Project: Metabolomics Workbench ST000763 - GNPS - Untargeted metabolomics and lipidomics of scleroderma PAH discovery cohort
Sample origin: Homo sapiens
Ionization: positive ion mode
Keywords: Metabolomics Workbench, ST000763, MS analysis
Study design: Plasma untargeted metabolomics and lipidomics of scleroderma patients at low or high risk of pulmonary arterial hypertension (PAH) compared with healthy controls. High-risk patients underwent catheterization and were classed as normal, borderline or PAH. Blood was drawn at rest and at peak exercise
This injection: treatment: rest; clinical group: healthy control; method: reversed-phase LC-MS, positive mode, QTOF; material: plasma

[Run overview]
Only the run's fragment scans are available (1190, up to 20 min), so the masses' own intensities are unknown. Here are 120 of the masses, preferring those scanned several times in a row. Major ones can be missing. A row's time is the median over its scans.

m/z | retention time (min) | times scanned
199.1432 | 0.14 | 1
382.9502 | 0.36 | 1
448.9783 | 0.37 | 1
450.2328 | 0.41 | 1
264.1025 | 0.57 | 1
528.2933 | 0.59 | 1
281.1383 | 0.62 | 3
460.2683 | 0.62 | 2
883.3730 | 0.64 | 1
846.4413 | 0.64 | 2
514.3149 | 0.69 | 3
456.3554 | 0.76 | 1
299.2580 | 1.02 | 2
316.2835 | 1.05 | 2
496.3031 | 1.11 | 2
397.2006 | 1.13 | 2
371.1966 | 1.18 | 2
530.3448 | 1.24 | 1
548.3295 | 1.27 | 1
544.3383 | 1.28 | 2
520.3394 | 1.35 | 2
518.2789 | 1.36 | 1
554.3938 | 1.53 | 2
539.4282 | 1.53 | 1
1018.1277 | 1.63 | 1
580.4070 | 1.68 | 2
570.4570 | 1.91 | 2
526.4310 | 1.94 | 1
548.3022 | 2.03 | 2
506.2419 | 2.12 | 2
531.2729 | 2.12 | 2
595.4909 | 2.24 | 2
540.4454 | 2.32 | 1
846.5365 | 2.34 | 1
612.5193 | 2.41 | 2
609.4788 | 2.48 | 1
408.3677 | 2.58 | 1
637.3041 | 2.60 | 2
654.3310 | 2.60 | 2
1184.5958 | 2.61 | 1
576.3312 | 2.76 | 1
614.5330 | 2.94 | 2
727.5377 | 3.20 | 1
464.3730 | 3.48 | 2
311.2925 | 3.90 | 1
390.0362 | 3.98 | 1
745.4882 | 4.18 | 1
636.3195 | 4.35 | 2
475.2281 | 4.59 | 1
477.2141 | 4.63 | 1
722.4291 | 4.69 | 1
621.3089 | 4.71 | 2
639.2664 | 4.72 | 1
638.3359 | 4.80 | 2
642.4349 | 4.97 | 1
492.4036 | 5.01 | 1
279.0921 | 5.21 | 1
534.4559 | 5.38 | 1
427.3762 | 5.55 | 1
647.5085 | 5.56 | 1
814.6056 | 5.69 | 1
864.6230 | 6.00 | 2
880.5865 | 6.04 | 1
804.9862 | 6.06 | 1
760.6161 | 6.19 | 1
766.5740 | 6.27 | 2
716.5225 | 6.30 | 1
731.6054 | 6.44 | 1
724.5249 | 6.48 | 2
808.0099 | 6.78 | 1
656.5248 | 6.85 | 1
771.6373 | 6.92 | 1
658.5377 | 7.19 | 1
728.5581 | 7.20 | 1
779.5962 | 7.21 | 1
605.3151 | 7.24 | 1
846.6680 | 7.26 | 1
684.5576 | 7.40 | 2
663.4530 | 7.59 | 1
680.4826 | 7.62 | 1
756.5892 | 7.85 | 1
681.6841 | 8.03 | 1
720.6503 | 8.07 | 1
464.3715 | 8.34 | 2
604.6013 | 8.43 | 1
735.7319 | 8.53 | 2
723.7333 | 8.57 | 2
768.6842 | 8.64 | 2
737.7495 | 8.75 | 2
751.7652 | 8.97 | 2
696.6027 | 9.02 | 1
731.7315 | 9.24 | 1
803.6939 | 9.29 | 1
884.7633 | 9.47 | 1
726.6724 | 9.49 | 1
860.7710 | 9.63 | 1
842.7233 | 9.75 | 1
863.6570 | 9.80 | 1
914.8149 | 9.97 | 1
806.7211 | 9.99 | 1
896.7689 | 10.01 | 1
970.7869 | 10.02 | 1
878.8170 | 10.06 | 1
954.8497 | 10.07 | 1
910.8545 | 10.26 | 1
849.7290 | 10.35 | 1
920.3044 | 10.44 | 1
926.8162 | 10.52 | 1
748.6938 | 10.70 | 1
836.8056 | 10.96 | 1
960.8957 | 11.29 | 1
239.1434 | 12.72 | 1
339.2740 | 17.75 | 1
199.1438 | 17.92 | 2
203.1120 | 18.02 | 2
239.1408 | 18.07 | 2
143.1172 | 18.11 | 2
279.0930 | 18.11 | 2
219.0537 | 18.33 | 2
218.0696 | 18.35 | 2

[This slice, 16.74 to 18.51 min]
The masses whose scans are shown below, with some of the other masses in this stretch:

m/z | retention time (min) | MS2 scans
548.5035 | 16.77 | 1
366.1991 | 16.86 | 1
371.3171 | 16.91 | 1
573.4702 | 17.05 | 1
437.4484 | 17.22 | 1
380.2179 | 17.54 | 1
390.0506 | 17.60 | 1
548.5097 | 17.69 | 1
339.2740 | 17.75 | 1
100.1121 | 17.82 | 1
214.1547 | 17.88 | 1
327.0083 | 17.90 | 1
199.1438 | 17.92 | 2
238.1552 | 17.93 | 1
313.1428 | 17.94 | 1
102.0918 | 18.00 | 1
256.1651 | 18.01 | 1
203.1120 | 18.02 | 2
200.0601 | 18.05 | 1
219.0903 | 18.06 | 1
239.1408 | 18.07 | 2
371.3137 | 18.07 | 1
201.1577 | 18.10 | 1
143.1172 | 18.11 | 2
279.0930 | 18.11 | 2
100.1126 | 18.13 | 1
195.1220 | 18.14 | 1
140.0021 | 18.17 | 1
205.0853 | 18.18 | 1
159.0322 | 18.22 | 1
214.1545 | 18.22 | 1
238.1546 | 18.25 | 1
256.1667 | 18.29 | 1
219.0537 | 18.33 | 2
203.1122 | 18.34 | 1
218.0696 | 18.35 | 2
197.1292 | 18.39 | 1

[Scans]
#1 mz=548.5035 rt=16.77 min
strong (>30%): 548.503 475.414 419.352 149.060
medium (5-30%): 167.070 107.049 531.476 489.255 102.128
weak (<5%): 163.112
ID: Likely Irganox 1076, CCCCCCCCCCCCCCCCCCOC(=O)CCc1cc(C(C)(C)C)c(O)c(C(C)(C)C)c1 or a close isomer (C35H62O3, [M+NH4]+). (p = 0.87). Class: Fatty Acyls.
Ranked candidates for C35H62O3 [M+NH4]+: Irganox 1076, CCCCCCCCCCCCCCCCCCOC(=O)CCc1cc(C(C)(C)C)c(O)c(C(C)(C)C)c1 0.43; octadecyl 3-(2,3-ditert-butyl-4-hydroxyphenyl)propanoate, CCCCCCCCCCCCCCCCCCOC(=O)CCc1ccc(O)c(C(C)(C)C)c1C(C)(C)C 0.03; none of these 0.54
Annotated peaks: 107.049 = C7H7O+; 149.060 = C9H9O2+; 163.112 = C11H15O+; 167.070 = C9H11O3+; 419.352 = C27H47O3+ loss of C8H19N; 475.414 = C31H55O3+ loss of C4H11N; 531.476 = C35H63O3+ loss of NH3; 548.503 = C35H66NO3+ (precursor)

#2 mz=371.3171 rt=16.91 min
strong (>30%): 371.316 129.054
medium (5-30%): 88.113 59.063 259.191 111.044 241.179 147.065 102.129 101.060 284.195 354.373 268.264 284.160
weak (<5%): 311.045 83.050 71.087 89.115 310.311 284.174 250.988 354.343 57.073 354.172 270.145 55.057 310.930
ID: Ion formula probably C22H43O4+. A better scan would help confirm this. (p = 0.61).
Annotated peaks: 83.050 = C5H7O+; 101.060 = C5H9O2+; 111.044 = C6H7O2+; 129.054 = C6H9O3+; 147.065 = C6H11O4+; 259.191 = C14H27O4+ loss of C8H16; 371.316 = C22H43O4+ (precursor)

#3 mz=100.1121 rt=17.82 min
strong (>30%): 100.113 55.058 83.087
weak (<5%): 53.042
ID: Ion formula probably C6H14N+. A better scan would help confirm this.

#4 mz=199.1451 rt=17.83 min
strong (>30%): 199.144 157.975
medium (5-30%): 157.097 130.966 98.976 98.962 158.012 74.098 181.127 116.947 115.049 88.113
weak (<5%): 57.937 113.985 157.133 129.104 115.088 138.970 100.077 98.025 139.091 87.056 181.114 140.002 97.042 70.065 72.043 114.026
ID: Ion formula probably C10H19N2O2+. A better scan would help confirm this.

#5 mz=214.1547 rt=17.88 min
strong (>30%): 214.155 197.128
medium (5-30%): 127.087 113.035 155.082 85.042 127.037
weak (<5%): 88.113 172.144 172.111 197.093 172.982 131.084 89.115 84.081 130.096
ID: Ion formula probably C10H20N3O2+. (p = 0.74).
Annotated peaks: 113.035 = C4H5N2O2+ loss of C6H15N; 127.087 = C6H11N2O+ loss of C4H9NO; 155.082 = C7H11N2O2+ loss of C3H9N; 172.144 = C8H18N3O+ loss of C2H2O; 197.128 = C10H17N2O2+ loss of NH3; 214.155 = C10H20N3O2+ (precursor)

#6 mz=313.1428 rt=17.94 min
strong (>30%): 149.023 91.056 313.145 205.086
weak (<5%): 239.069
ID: Likely Benzyl butyl phthalate, CCCCOC(=O)c1ccccc1C(=O)OCc1ccccc1 or a close isomer (C19H20O4, [M+H]+). (p = 0.80). Class: Benzene and substituted derivatives. A better scan would help confirm this.
Annotated peaks: 149.023 = C8H5O3+ loss of C11H16O; 205.086 = C12H13O3+ loss of C7H8O; 239.069 = C15H11O3+ loss of C4H10O; 313.145 = C19H21O4+ (precursor)

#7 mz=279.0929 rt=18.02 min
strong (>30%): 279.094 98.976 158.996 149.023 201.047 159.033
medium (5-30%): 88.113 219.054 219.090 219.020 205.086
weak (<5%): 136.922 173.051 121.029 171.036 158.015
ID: The ion is C18H16OP+. Much of the strong signal is not assigned to this ion.

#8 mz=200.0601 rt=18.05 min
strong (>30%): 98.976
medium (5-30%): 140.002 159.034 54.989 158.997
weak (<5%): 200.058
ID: Reads as calcium adduct ion (CaC7H14NO3+). (p = 0.58)

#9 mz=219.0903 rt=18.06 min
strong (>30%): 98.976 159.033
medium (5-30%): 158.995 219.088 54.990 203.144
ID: Likely metal adduct ion. (p = 0.71)

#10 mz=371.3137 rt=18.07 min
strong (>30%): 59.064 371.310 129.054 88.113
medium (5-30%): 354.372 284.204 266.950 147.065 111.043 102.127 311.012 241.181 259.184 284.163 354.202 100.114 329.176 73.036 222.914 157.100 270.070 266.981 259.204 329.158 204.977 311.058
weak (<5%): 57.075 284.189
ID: Fragments with one fitting formula: 102.127 C6H16N+, 88.113 C5H14N+.

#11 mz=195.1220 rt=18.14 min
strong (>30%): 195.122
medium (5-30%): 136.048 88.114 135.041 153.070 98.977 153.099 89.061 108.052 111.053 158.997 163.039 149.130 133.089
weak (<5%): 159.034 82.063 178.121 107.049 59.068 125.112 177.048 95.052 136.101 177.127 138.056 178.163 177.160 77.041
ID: Ion formula probably C11H16NO2+. The selected precursor is its M+1 isotope peak.

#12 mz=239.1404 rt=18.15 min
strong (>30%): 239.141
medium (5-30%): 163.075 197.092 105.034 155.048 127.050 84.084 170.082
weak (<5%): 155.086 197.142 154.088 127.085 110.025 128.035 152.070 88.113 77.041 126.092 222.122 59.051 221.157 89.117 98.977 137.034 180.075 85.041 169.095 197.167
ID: Ion formula probably C12H19N2O3+. The call may need more than this one scan. (p = 0.60).
Ranked candidates for C12H15NO3 [M+NH4]+: Carbofuran, CNC(=O)Oc1cccc2c1OC(C)(C)C2 0.19; none of these 0.81
Annotated peaks: 88.113 = C5H14N+ loss of C7H5NO3; 105.034 = C7H5O+ loss of C5H14N2O2; 110.025 = C5H4NO2+ loss of C7H15NO; 126.092 = C7H12NO+ loss of C5H7NO2; 127.050 = C5H7N2O2+ loss of C7H12O; 128.035 = C5H6NO3+ loss of C7H13N; 137.034 = C6H5N2O2+ loss of C6H14O; 152.070 = C8H10NO2+ loss of C4H9NO; 163.075 = C10H11O2+ loss of C2H8N2O; 170.082 = C8H12NO3+ loss of C4H7N; 197.092 = C9H13N2O3+ loss of C3H6; 239.141 = C12H19N2O3+ (precursor)

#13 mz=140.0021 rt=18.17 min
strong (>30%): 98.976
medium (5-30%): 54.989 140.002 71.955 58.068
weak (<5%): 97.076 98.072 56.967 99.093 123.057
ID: Likely inorganic or metal-containing ion. (p = 0.80)

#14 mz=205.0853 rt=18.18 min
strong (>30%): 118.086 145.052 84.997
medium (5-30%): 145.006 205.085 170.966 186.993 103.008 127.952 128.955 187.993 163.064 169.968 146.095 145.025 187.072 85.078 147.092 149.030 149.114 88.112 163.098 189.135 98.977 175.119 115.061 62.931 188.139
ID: Reads as calcium adduct ion (CaC6H17N2O3+). A better scan would help confirm this. (p = 0.72)

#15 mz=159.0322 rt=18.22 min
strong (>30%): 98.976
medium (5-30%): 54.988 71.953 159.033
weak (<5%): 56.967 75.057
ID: Likely inorganic or metal-containing ion. (p = 0.80)

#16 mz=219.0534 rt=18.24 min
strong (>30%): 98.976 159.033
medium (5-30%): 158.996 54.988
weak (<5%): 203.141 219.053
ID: Likely metal adduct ion. (p = 0.60)

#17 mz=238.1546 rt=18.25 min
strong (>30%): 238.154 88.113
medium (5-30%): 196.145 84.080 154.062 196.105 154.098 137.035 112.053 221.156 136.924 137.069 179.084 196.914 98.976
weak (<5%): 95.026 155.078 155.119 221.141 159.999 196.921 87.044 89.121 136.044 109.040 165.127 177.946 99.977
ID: Ion formula probably C12H20N3O2+. This ion alone may not settle the call. (p = 0.62).
Annotated peaks: 84.080 = C5H10N+ loss of C7H10N2O2; 87.044 = C4H7O2+ loss of C8H13N3; 88.113 = C5H14N+ loss of C7H6N2O2; 109.040 = C5H5N2O+ loss of C7H15NO; 137.035 = C6H5N2O2+ loss of C6H15N; 154.098 = C7H12N3O+ loss of C5H8O; 196.145 = C10H18N3O+ loss of C2H2O; 238.154 = C12H20N3O2+ (precursor)

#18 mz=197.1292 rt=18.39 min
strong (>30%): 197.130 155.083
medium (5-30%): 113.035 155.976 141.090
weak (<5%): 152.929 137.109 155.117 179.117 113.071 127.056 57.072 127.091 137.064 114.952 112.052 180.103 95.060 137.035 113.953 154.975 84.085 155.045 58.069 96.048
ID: Ion formula probably C10H17N2O2+. A better scan would help confirm this.

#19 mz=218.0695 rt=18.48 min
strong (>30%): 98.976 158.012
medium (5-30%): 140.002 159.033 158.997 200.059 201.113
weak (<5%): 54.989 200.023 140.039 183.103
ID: Reads as calcium adduct ion (CaC7H16NO4+). (p = 0.62)

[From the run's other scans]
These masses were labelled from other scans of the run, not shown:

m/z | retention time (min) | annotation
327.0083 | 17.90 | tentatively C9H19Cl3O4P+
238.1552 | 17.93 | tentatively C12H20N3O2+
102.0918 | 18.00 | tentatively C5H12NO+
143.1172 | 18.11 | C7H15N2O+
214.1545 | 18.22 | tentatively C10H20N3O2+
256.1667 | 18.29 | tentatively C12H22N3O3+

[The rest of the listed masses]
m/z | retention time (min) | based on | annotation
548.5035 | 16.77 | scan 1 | likely Irganox 1076 or an isomer, C35H62O3 [M+NH4]+, usually a lab contaminant
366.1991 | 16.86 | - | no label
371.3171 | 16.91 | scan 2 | tentatively C22H43O4+
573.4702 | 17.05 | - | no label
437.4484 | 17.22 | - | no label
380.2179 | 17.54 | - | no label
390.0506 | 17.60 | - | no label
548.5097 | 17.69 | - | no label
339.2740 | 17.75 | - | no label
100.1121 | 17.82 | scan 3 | tentatively C6H14N+
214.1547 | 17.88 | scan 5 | tentatively C10H20N3O2+
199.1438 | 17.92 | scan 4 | tentatively C10H19N2O2+
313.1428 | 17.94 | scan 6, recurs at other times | likely Benzyl butyl phthalate or an isomer, C19H20O4 [M+H]+, usually a lab contaminant (perhaps background, or a peak's tail)
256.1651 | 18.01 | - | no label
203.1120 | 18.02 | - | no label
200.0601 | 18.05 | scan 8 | probably a calcium adduct ion
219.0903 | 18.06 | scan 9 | probably a metal adduct ion
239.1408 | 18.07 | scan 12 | tentatively C12H19N2O3+
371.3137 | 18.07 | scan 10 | no label
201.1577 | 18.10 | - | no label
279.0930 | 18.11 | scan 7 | probably C18H16OP+ (the spectrum may be mixed)
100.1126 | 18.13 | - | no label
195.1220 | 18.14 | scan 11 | perhaps an isotope peak of C11H16NO2+
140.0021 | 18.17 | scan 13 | probably an inorganic or metal-containing ion
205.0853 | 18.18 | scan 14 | probably a calcium adduct ion
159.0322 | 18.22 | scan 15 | probably an inorganic or metal-containing ion
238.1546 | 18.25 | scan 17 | tentatively C12H20N3O2+
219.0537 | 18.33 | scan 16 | probably a metal adduct ion
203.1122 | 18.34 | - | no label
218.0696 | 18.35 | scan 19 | probably a calcium adduct ion
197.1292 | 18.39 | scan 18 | tentatively C10H17N2O2+